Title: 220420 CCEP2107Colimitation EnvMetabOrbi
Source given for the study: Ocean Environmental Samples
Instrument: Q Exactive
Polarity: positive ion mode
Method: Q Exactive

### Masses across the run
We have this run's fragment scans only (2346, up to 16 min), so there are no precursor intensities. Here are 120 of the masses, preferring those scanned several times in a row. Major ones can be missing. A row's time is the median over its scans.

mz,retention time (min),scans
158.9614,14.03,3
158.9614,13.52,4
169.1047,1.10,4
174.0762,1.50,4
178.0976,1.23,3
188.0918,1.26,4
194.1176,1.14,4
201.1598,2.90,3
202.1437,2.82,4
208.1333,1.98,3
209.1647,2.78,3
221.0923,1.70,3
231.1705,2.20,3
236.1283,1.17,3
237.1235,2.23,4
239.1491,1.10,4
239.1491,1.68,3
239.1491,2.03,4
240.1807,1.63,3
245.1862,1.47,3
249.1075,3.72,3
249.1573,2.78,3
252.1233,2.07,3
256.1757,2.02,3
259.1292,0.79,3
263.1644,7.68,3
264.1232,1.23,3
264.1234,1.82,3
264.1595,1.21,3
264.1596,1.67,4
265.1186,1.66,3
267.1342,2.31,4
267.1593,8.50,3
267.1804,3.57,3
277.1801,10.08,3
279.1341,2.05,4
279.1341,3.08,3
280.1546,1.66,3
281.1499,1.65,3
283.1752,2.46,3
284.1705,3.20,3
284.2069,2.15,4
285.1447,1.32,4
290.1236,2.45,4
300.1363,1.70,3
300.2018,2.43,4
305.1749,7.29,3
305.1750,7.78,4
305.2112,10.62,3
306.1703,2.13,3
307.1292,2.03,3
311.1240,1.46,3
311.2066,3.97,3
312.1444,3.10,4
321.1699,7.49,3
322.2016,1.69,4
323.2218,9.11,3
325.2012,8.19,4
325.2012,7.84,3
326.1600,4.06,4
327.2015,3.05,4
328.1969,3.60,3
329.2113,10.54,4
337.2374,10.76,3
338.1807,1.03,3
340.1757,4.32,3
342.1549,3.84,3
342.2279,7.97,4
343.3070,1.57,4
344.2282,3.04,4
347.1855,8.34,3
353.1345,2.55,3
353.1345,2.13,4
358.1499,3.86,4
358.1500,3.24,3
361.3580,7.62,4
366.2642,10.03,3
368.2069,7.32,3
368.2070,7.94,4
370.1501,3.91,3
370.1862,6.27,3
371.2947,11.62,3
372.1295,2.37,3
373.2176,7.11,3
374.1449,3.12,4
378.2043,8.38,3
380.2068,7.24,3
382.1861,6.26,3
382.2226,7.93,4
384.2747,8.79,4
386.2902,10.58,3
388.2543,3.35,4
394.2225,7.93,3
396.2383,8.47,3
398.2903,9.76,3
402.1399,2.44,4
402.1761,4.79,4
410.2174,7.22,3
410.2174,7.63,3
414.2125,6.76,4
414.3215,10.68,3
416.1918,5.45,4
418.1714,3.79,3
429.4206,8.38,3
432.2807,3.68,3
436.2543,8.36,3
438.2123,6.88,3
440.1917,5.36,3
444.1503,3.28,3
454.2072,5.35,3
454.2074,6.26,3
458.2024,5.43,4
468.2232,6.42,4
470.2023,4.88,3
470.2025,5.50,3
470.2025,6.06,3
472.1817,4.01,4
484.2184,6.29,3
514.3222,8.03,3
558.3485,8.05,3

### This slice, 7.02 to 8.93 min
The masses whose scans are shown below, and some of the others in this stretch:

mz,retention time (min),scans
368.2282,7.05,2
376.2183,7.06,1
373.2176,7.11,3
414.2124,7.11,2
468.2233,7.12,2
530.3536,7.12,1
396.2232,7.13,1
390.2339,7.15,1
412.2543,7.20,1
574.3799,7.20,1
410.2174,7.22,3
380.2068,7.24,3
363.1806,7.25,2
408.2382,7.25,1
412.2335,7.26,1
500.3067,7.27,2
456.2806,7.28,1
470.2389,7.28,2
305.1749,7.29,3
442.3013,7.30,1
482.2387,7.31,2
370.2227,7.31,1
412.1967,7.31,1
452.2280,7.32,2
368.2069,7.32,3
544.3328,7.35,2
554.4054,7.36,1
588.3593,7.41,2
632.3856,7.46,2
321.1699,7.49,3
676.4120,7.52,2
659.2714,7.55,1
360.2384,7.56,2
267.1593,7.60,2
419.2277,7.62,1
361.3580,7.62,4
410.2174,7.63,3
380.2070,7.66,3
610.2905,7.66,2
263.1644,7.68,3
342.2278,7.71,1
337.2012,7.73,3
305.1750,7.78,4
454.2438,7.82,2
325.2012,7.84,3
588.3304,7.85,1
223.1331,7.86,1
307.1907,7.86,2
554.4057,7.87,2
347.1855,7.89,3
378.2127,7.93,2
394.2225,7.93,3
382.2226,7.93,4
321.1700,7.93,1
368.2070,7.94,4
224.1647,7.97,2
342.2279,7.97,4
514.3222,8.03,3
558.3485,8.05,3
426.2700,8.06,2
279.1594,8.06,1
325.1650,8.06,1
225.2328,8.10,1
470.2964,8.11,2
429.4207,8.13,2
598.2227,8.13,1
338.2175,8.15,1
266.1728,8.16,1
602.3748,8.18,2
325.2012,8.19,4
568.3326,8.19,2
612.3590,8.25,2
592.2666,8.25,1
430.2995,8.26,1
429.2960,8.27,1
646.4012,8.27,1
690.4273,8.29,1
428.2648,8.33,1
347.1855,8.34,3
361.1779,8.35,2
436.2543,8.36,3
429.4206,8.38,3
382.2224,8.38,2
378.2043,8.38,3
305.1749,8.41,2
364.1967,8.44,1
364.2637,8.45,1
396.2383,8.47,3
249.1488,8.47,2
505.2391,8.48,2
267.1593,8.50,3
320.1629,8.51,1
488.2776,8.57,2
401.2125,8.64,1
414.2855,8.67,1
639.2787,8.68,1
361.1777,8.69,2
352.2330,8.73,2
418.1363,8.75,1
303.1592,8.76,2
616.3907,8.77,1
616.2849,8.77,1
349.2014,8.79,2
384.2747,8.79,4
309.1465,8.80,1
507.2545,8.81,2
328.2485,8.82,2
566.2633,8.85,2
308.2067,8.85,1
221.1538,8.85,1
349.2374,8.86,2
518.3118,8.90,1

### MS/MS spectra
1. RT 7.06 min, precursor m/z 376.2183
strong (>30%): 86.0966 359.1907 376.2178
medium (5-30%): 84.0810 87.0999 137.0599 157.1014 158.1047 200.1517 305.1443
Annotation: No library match. No confident formula. By mass alone: 157.1014 C12H13+, 137.0599 C8H9O2+, 86.0966 C5H12N+, 84.0810 C5H10N+. Possible markers: 86.0966 (leucine or isoleucine immonium), 84.0810 (lysine or pipecolate immonium).

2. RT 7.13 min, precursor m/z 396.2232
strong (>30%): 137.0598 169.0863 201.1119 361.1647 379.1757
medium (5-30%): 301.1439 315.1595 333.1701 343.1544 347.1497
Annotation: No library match. No confident formula. By mass alone: 169.0863 C9H13O3+, 137.0598 C8H9O2+.

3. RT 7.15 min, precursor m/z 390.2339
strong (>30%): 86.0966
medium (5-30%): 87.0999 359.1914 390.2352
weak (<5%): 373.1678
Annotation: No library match. No confident formula. Neutral losses: CH5N to 359.1914. By mass alone: 86.0966 C5H12N+. Possible markers: 86.0966 (leucine or isoleucine immonium).

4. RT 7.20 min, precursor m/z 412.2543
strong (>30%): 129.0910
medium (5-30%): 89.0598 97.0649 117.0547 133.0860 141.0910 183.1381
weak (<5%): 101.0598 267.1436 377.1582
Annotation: Ion C18H38NO9+, likely [M+NH4]+ of C18H34O9; structure open. Estimated probability 0.98. Likely class: Carboxylic acids and derivatives.
Fragment ions: 267.1436 C11H23O7+ | 183.1381 C11H19O2+ | 141.0910 C8H13O2+ | 133.0860 C6H13O3+ | 129.0910 C7H13O2+ | 117.0547 C5H9O3+ | 101.0598 C5H9O2+ | 97.0649 C6H9O+ | 89.0598 C4H9O2+

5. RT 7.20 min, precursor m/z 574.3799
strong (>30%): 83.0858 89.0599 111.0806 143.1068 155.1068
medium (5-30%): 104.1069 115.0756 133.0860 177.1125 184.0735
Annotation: Ion C26H56NO12+, likely [M+NH4]+ of C26H52O12; structure open. Estimated probability 0.99.
Fragment ions: 177.1125 C8H17O4+ | 155.1068 C9H15O2+ | 143.1068 C8H15O2+ | 133.0860 C6H13O3+ | 115.0756 C6H11O2+ | 111.0806 C7H11O+ | 89.0599 C4H9O2+ | 83.0858 C6H11+

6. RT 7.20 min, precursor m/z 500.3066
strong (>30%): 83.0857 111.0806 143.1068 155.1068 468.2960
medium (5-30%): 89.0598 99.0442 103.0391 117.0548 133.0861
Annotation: Ion C22H46NO11+, likely [M+NH4]+ of C22H42O11; structure open. Estimated probability 0.97. Likely class: Carboxylic acids and derivatives.
Fragment ions: 155.1068 C9H15O2+ | 143.1068 C8H15O2+ | 133.0861 C6H13O3+ | 117.0548 C5H9O3+ | 111.0806 C7H11O+ | 103.0391 C4H7O3+ | 99.0442 C5H7O2+ | 89.0598 C4H9O2+ | 83.0857 C6H11+

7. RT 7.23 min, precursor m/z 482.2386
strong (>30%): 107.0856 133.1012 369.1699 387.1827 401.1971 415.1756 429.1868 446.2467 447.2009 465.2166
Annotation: Ion C24H36NO9+, likely [M+NH4]+ of C24H32O9; structure open. Estimated probability 0.98.
Fragment ions: 447.2009 C24H31O8+ (loss of H2O + NH3) | 415.1756 C23H27O7+ | 401.1971 C23H29O6+ | 369.1699 C22H25O5+ | 133.1012 C10H13+ | 107.0856 C8H11+

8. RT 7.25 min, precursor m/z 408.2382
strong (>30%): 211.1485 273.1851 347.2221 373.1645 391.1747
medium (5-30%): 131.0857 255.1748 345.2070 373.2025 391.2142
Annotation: Ion C22H34NO6+, likely [M+NH4]+ of C22H30O6; structure open. Estimated probability 0.97.
Fragment ions: 347.2221 C21H31O4+ (loss of CH3NO2) | 345.2070 C21H29O4+ (loss of CH5NO2) | 273.1851 C18H25O2+ | 255.1748 C18H23O+ | 211.1485 C16H19+ | 131.0857 C10H11+

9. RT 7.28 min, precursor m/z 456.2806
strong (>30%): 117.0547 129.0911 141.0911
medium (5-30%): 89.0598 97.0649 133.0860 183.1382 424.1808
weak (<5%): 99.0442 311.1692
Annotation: Ion C20H42NO10+, likely [M+NH4]+ of C20H38O10; structure open. Estimated probability 0.99. Likely class: Carboxylic acids and derivatives.
Fragment ions: 183.1382 C11H19O2+ | 141.0911 C8H13O2+ | 133.0860 C6H13O3+ | 129.0911 C7H13O2+ | 117.0547 C5H9O3+ | 97.0649 C6H9O+ | 89.0598 C4H9O2+

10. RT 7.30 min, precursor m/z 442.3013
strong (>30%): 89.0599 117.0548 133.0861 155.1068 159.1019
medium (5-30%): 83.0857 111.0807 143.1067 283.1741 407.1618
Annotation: Ion C20H44NO9+, likely [M+NH4]+ of C20H40O9; structure open. Estimated probability 0.99.
Fragment ions: 159.1019 C8H15O3+ | 155.1068 C9H15O2+ | 143.1067 C8H15O2+ | 133.0861 C6H13O3+ | 117.0548 C5H9O3+ | 111.0807 C7H11O+ | 89.0599 C4H9O2+ | 83.0857 C6H11+

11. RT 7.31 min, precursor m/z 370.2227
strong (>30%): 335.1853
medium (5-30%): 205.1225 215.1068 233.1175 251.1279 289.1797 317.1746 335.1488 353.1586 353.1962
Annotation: Ion C19H32NO6+, likely [M+NH4]+ of C19H28O6; structure open. Estimated probability 0.98.
Fragment ions: 353.1962 C19H29O6+ (loss of NH3) | 335.1853 C19H27O5+ (loss of H2O + NH3) | 317.1746 C19H25O4+ (loss of 2 H2O + NH3) | 289.1797 C18H25O3+ | 251.1279 C14H19O4+ | 205.1225 C13H17O2+

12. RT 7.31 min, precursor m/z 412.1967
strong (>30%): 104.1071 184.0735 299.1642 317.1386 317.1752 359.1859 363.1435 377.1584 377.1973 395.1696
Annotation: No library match. No confident formula. Neutral losses: NH3 to 395.1696. By mass alone: 104.1071 C5H14NO+. Possible markers: 104.1071 (choline).

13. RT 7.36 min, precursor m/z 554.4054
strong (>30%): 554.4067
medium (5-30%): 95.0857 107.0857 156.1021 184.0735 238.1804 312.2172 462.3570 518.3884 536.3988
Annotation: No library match. No confident formula. By mass alone: 156.1021 C8H14NO2+, 107.0857 C8H11+, 95.0857 C7H11+.

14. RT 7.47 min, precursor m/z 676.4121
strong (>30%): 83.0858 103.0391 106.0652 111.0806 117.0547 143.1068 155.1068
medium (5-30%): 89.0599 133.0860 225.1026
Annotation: The ion is C30H62NO15+. Estimated probability 0.96. Likely class: Carboxylic acids and derivatives. A better scan would help confirm this.
Fragment ions: 155.1068 C9H15O2+ | 143.1068 C8H15O2+ | 133.0860 C6H13O3+ | 117.0547 C5H9O3+ | 111.0806 C7H11O+ | 103.0391 C4H7O3+ | 89.0599 C4H9O2+ | 83.0858 C6H11+

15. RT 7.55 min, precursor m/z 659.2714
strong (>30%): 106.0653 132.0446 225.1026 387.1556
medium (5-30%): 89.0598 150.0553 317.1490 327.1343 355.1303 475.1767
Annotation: Ion C35H39N4O9+, likely [M+H]+ of C35H38N4O9; structure open. Estimated probability 0.87. Likely class: Benzene and substituted derivatives.
Fragment ions: 475.1767 C28H27O7+ | 387.1556 C20H23N2O6+ | 327.1343 C18H19N2O4+ | 317.1490 C17H21N2O4+ | 225.1026 C14H13N2O+ | 150.0553 C8H8NO2+ | 132.0446 C8H6NO+ | 106.0653 C7H8N+
Chance of each structure for C35H38N4O9 [M+H]+: O=C(Nc1ccc(Cc2ccc(NC(=O)OCC(O)CO)cc2)cc1)Nc1ccc(Cc2ccc(NC(=O)OCC(O)CO)cc2)cc1 (in silico): 0.20 | other: 0.80

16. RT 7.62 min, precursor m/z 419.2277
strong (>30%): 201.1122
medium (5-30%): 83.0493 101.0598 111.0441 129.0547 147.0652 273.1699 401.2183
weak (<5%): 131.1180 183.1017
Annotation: Likely (AA-BD)2 linear, O=C(O)CCCCC(=O)OCCCCOC(=O)CCCCC(=O)OCCCCO or a close isomer (C20H34O9, [M+H]+). Estimated probability 0.72.
Fragment ions: 401.2183 C20H33O8+ (loss of H2O) | 273.1699 C14H25O5+ | 201.1122 C10H17O4+ | 147.0652 C6H11O4+ | 129.0547 C6H9O3+ | 111.0441 C6H7O2+ | 101.0598 C5H9O2+ | 83.0493 C5H7O+
Chance of each structure for C20H34O9 [M+H]+: (AA-BD)2 linear, O=C(O)CCCCC(=O)OCCCCOC(=O)CCCCC(=O)OCCCCO: 0.18 | other: 0.82

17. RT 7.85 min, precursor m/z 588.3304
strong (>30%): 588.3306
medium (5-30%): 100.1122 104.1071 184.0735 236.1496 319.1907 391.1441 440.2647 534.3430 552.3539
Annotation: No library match. No confident formula. Neutral losses: HCl to 552.3539. By mass alone: 104.1071 C5H14NO+, 100.1122 C6H14N+. Possible markers: 104.1071 (choline).

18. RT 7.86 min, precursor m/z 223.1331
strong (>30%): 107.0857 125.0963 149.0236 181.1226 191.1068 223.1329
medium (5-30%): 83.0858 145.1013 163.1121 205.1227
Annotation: The ion is C13H19O3+. Estimated probability 1.00.
Fragment ions: 223.1329 C13H19O3+ precursor | 205.1227 C13H17O2+ (loss of H2O) | 191.1068 C12H15O2+ (loss of CH4O) | 181.1226 C11H17O2+ (loss of C2H2O) | 163.1121 C11H15O+ (loss of C2H4O2) | 145.1013 C11H13+ (loss of C2H6O3) | 125.0963 C8H13O+ (loss of C5H6O2) | 107.0857 C8H11+ | 83.0858 C6H11+

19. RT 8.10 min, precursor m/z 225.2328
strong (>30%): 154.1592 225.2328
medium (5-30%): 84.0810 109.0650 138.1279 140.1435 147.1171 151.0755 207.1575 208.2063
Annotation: Ion C14H29N2+, likely [M+H]+ of C14H28N2; structure open. Estimated probability 0.81.
Fragment ions: 225.2328 C14H29N2+ precursor | 208.2063 C14H26N+ (loss of NH3) | 154.1592 C10H20N+ (loss of C4H9N) | 140.1435 C9H18N+ (loss of C5H11N) | 138.1279 C9H16N+ (loss of C5H13N) | 84.0810 C5H10N+

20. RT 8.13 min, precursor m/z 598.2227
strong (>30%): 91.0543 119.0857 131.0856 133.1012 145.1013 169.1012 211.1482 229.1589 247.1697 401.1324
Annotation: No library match. Tentative formulas, best first: C38H32NO6+, score 0.66. Under C38H32NO6+: peaks explained: 401.1324 C32H17+, 229.1589 C16H21O+, 211.1482 C16H19+, 169.1012 C13H13+, 145.1013 C11H13+, 133.1012 C10H13+, 131.0856 C10H11+, 119.0857 C9H11+, 91.0543 C7H7+.

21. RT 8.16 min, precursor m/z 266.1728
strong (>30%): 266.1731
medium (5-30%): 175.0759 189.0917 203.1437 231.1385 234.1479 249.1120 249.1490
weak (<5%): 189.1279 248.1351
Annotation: The ion is C13H25NNaO3+. Another ion of the same compound would help confirm this.

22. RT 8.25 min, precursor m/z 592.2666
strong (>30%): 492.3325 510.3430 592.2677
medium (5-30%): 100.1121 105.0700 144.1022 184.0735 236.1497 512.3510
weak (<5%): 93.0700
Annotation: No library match. No confident formula. By mass alone: 144.1022 C7H14NO2+, 105.0700 C8H9+, 100.1121 C6H14N+.

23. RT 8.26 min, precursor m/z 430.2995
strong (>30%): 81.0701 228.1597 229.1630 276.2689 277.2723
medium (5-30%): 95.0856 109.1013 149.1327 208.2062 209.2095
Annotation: Ion C22H41N2O6+, likely [M+H]+ of C22H40N2O6; structure open. The selected precursor is its M+1 isotope peak. Estimated probability 0.92.

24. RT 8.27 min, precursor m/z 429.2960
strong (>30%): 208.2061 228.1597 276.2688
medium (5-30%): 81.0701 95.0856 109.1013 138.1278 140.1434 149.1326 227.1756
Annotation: Ion C22H41N2O6+, likely [M+H]+ of C22H40N2O6; structure open. Estimated probability 0.96. Likely class: Fatty Acyls.
Fragment ions: 276.2688 C19H34N+ | 228.1597 C12H22NO3+ | 227.1756 C12H23N2O2+ | 208.2061 C14H26N+ | 149.1326 C11H17+ | 140.1434 C9H18N+ | 138.1278 C9H16N+ | 109.1013 C8H13+ | 95.0856 C7H11+ | 81.0701 C6H9+

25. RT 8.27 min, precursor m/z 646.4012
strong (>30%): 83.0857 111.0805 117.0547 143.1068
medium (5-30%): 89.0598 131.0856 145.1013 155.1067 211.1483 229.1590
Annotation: Ion C29H60NO14+, likely [M+NH4]+ of C29H56O14; structure open. Estimated probability 0.97. Likely class: Carboxylic acids and derivatives.
Fragment ions: 229.1590 C16H21O+ | 211.1483 C16H19+ | 155.1067 C9H15O2+ | 145.1013 C11H13+ | 143.1068 C8H15O2+ | 131.0856 C10H11+ | 117.0547 C5H9O3+ | 111.0805 C7H11O+ | 89.0598 C4H9O2+ | 83.0857 C6H11+

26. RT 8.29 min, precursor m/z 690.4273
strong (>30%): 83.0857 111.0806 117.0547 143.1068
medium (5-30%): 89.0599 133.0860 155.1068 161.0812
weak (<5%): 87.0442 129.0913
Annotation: Ion C31H64NO15+, likely [M+NH4]+ of C31H60O15; structure open. Estimated probability 0.99. Likely class: Carboxylic acids and derivatives.
Fragment ions: 161.0812 C7H13O4+ | 155.1068 C9H15O2+ | 143.1068 C8H15O2+ | 133.0860 C6H13O3+ | 129.0913 C7H13O2+ | 117.0547 C5H9O3+ | 111.0806 C7H11O+ | 89.0599 C4H9O2+ | 87.0442 C4H7O2+ | 83.0857 C6H11+

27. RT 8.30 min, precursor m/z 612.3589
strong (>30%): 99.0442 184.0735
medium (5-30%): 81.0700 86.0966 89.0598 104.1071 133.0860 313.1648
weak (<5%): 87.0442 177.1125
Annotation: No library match. No confident formula. By mass alone: 133.0860 C6H13O3+, 104.1071 C5H14NO+, 99.0442 C5H7O2+, 89.0598 C4H9O2+, 86.0966 C5H12N+, 81.0700 C6H9+. Possible markers: 133.0860 (polyethylene glycol unit), 104.1071 (choline), 89.0598 (polyethylene glycol unit).

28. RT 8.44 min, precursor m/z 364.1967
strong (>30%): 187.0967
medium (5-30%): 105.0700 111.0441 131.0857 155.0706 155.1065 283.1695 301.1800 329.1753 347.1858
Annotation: Ion C16H30NO8+, likely [M+NH4]+ of C16H26O8; structure open. Estimated probability 0.88.
Fragment ions: 187.0967 C9H15O4+ | 155.1065 C9H15O2+ | 155.0706 C8H11O3+ | 131.0857 C10H11+ | 111.0441 C6H7O2+ | 105.0700 C8H9+
Chance of each structure for C16H26O8 [M+NH4]+: COC(=O)CCCCC(=O)OCCOC(=O)CCCCC(=O)OC (in silico): 0.13 | COC(=O)CCCCC(=O)COCOC(=O)CCCCC(=O)OC: 0.05 | other: 0.82

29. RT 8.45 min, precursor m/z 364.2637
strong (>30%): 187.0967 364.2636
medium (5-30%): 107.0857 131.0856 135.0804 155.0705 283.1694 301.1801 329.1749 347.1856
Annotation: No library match. No confident formula. By mass alone: 155.0705 C8H11O3+, 135.0804 C9H11O+, 131.0856 C10H11+, 107.0857 C8H11+.

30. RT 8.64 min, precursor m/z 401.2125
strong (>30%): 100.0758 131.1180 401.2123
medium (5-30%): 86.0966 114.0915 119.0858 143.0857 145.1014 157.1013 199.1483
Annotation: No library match. No confident formula. By mass alone: 157.1013 C12H13+, 145.1014 C11H13+, 143.0857 C11H11+, 131.1180 C6H15N2O+, 119.0858 C9H11+, 114.0915 C6H12NO+, 100.0758 C5H10NO+, 86.0966 C5H12N+. Possible markers: 86.0966 (leucine or isoleucine immonium).

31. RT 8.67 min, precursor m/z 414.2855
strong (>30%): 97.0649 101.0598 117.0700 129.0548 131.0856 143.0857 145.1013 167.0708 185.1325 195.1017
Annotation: Ion C22H40NO6+, likely [M+NH4]+ of C22H36O6; structure open. Estimated probability 0.89.
Fragment ions: 195.1017 C11H15O3+ | 185.1325 C14H17+ | 167.0708 C9H11O3+ | 145.1013 C11H13+ | 143.0857 C11H11+ | 131.0856 C10H11+ | 129.0548 C6H9O3+ | 117.0700 C9H9+ | 101.0598 C5H9O2+ | 97.0649 C6H9O+

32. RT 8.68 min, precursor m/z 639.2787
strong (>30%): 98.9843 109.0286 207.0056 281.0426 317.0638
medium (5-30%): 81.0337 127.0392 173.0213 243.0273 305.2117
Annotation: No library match. Tentative formulas, best first: C28H48O14P+, score 0.57. If right, neutral C28H47O14P, [M+H]+. Under C28H48O14P+: peaks explained: 317.0638 C9H18O10P+, 305.2117 C19H29O3+, 281.0426 C9H14O8P+, 243.0273 C6H12O8P+, 207.0056 C6H8O6P+, 173.0213 C3H10O6P+, 127.0392 C6H7O3+, 109.0286 C6H5O2+, 98.9843 H4O4P+, 81.0337 C5H5O+.

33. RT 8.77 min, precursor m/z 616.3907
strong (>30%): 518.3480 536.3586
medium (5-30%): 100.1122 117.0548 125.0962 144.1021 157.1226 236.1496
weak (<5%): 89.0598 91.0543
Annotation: The ion is C28H58NO13+. A better scan would help confirm this.

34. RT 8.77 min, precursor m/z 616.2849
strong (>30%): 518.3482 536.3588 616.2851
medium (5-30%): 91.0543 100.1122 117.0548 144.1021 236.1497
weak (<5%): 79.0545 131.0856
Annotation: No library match. No confident formula. By mass alone: 144.1021 C7H14NO2+, 117.0548 C5H9O3+, 100.1122 C6H14N+, 91.0543 C7H7+.

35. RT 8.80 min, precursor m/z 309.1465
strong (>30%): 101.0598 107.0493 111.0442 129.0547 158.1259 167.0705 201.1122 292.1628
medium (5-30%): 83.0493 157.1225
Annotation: Ion formula probably C14H26ClO5+. Estimated probability 0.75.
Fragment ions: 201.1122 C10H17O4+ | 167.0705 C9H11O3+ | 157.1225 C9H17O2+ | 129.0547 C6H9O3+ | 111.0442 C6H7O2+ | 107.0493 C7H7O+ | 101.0598 C5H9O2+ | 83.0493 C5H7O+

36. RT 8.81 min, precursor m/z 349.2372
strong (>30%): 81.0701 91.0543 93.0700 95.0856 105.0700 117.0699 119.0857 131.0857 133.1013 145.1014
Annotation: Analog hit: Hydrocortisone | CC12CCC(=O)C=C1CCC1C2C(O)CC2(C)C1CCC2(O)C(=O)CO | [M+H]+ | delta -13.9793 | +H2 -O. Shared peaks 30, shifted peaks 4. Likely C21H32O4, observed as [M+H]+. The scaffold is a hypothesis.
Fragment ions: 145.1014 C11H13+ | 133.1013 C10H13+ | 131.0857 C10H11+ | 119.0857 C9H11+ | 117.0699 C9H9+ | 105.0700 C8H9+ | 95.0856 C7H11+ | 93.0700 C7H9+ | 91.0543 C7H7+ | 81.0701 C6H9+

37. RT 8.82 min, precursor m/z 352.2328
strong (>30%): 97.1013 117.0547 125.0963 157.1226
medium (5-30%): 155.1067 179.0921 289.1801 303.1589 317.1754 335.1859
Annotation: Ion C16H34NO7+, likely [M+NH4]+ of C16H30O7; structure open. Estimated probability 0.99.
Fragment ions: 179.0921 C7H15O5+ | 157.1226 C9H17O2+ | 155.1067 C9H15O2+ | 125.0963 C8H13O+ | 117.0547 C5H9O3+ | 97.1013 C7H13+

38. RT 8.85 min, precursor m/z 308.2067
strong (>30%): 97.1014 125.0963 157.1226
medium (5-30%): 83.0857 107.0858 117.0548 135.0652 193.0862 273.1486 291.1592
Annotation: Ion C14H30NO6+, likely [M+NH4]+ of C14H26O6; structure open. Estimated probability 0.99.
Fragment ions: 157.1226 C9H17O2+ | 135.0652 C5H11O4+ | 125.0963 C8H13O+ | 117.0548 C5H9O3+ | 107.0858 C8H11+ | 97.1014 C7H13+ | 83.0857 C6H11+

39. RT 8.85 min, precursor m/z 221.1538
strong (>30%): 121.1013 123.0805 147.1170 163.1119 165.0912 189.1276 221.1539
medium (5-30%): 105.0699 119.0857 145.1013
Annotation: The ion is C14H21O2+. Estimated probability 1.00.
Fragment ions: 221.1539 C14H21O2+ precursor | 189.1276 C13H17O+ (loss of CH4O) | 165.0912 C10H13O2+ (loss of C4H8) | 163.1119 C11H15O+ (loss of C3H6O) | 147.1170 C11H15+ (loss of C3H6O2) | 145.1013 C11H13+ (loss of C3H8O2) | 123.0805 C8H11O+ (loss of C6H10O) | 121.1013 C9H13+ | 119.0857 C9H11+ | 105.0699 C8H9+

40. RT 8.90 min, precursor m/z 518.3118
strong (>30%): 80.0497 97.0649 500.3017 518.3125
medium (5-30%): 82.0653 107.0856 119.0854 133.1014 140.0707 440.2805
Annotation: The ion is C29H44NO7+. Estimated probability 0.97.
Fragment ions: 518.3125 C29H44NO7+ precursor | 500.3017 C29H42NO6+ (loss of H2O) | 440.2805 C27H38NO4+ (loss of C2H6O3) | 140.0707 C7H10NO2+ | 133.1014 C10H13+ | 119.0854 C9H11+ | 107.0856 C8H11+ | 97.0649 C6H9O+ | 82.0653 C5H8N+ | 80.0497 C5H6N+

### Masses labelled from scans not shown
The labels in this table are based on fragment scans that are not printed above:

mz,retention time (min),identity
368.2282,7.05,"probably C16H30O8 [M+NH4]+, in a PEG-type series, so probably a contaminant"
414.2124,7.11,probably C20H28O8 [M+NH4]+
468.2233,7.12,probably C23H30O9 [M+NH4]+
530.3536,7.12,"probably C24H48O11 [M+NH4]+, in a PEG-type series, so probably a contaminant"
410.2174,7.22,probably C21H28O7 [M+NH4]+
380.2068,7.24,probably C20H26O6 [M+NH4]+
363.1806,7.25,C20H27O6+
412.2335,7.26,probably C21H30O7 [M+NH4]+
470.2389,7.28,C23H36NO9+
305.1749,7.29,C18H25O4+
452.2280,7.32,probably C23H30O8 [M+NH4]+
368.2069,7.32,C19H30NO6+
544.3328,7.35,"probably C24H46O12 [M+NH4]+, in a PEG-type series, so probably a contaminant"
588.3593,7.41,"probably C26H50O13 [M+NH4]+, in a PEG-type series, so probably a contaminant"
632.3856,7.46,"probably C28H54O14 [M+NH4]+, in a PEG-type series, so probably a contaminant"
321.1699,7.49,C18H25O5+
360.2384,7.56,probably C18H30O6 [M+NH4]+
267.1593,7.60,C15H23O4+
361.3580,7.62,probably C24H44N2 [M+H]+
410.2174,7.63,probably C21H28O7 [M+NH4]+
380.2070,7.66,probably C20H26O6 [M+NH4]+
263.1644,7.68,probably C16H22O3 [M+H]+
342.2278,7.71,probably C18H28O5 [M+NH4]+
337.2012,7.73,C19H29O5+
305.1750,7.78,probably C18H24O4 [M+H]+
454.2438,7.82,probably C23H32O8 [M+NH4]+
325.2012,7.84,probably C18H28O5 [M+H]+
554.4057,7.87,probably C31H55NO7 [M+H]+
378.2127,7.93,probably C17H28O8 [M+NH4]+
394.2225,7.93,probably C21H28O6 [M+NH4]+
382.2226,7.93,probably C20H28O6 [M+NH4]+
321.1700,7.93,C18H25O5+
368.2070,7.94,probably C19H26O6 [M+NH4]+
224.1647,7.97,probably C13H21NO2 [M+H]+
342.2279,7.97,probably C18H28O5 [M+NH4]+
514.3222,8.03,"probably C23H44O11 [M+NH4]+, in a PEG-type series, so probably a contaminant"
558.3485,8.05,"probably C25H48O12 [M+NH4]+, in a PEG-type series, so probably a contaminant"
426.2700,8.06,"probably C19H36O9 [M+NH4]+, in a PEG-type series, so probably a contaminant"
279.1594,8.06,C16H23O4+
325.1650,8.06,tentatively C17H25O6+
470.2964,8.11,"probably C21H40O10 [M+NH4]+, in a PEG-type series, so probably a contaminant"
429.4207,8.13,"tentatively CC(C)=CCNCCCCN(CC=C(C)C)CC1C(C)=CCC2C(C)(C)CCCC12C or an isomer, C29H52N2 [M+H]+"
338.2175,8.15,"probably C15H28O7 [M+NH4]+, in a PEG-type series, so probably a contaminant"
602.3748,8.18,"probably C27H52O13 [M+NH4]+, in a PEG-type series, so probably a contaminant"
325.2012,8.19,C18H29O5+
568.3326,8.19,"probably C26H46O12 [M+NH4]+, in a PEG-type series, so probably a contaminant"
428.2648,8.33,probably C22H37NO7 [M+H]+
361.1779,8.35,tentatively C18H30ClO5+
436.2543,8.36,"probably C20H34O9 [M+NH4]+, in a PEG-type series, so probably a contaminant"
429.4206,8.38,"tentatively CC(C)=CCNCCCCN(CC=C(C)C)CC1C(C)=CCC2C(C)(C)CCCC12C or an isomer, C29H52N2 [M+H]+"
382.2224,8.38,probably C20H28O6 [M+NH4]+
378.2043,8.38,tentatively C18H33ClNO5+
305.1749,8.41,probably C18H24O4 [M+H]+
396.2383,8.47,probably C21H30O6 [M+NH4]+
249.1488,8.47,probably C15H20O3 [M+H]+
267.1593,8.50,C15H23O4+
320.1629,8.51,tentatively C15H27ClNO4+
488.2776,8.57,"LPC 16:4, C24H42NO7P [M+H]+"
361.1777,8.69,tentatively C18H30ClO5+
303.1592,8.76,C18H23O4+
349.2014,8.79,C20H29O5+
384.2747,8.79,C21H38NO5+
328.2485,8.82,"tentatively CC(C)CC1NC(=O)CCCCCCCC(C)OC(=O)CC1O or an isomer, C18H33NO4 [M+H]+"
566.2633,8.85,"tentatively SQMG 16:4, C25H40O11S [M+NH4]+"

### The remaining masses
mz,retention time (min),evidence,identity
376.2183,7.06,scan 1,unknown
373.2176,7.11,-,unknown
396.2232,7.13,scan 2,unknown
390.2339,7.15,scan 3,unknown
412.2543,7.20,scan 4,"probably C18H34O9 [M+NH4]+, in a PEG-type series, so probably a contaminant"
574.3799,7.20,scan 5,"probably C26H52O12 [M+NH4]+, in a PEG-type series, so probably a contaminant"
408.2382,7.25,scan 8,probably C22H30O6 [M+NH4]+
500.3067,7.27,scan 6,"probably C22H42O11 [M+NH4]+, in a PEG-type series, so probably a contaminant"
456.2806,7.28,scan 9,"probably C20H38O10 [M+NH4]+, in a PEG-type series, so probably a contaminant"
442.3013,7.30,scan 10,"probably C20H40O9 [M+NH4]+, in a PEG-type series, so probably a contaminant"
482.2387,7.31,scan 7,probably C24H32O9 [M+NH4]+
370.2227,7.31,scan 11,probably C19H28O6 [M+NH4]+
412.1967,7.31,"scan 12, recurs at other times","unknown (perhaps background, or a peak's tail)"
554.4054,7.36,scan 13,unknown
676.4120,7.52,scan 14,"probably C30H62NO15+, in a PEG-type series, so probably a contaminant"
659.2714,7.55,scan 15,probably C35H38N4O9 [M+H]+
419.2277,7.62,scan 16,"likely (AA-BD)2 linear or an isomer, C20H34O9 [M+H]+, usually a lab contaminant"
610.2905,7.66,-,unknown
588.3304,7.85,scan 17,unknown
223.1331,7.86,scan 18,C13H19O3+
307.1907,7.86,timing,probably [M+H-H2O]+ of the molecule that gives 325.2012 (C18H28O5)
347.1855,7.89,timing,probably [M+H-H2O]+ of the molecule that gives 382.2226 (C20H28O6)
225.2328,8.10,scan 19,probably C14H28N2 [M+H]+
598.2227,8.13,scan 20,unknown
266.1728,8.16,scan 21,probably C13H25NNaO3+
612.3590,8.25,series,"likely an ethoxylated polymer, in a series 44.026 Da apart in neutral mass"
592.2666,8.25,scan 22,unknown
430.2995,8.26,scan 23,perhaps an isotope peak of C22H41N2O6+
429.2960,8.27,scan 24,probably C22H40N2O6 [M+H]+
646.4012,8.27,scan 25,"probably C29H56O14 [M+NH4]+, in a PEG-type series, so probably a contaminant"
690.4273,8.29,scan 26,"probably C31H60O15 [M+NH4]+, in a PEG-type series, so probably a contaminant"
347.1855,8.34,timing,probably [M+H-H2O]+ of the molecule that gives 382.2224 (C20H28O6)
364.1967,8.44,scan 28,probably C16H26O8 [M+NH4]+
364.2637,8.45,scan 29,unknown
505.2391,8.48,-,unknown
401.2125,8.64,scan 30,unknown
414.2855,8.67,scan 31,probably C22H36O6 [M+NH4]+
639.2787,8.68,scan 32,unknown
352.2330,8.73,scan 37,probably C16H30O7 [M+NH4]+
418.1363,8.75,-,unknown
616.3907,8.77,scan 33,probably C28H58NO13+
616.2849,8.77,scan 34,unknown
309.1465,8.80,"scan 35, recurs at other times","tentatively C14H26ClO5+ (perhaps background, or a peak's tail)"
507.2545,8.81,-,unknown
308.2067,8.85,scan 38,probably C14H26O6 [M+NH4]+
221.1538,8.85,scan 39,C14H21O2+
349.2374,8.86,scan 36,probably C21H32O4 [M+H]+
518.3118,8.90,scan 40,C29H44NO7+

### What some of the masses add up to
- At 7.84 min, 2 masses probably come from one molecule, C18H28O5: 325.2012 [M+H]+ and 307.1907 [M+H-H2O]+.
- At 7.93 min, 2 masses probably come from one molecule, C20H28O6: 382.2226 [M+NH4]+ and 347.1855 [M+H-H2O]+.
- At 8.38 min, 2 masses probably come from one molecule, C20H28O6: 382.2224 [M+NH4]+ and 347.1855 [M+H-H2O]+.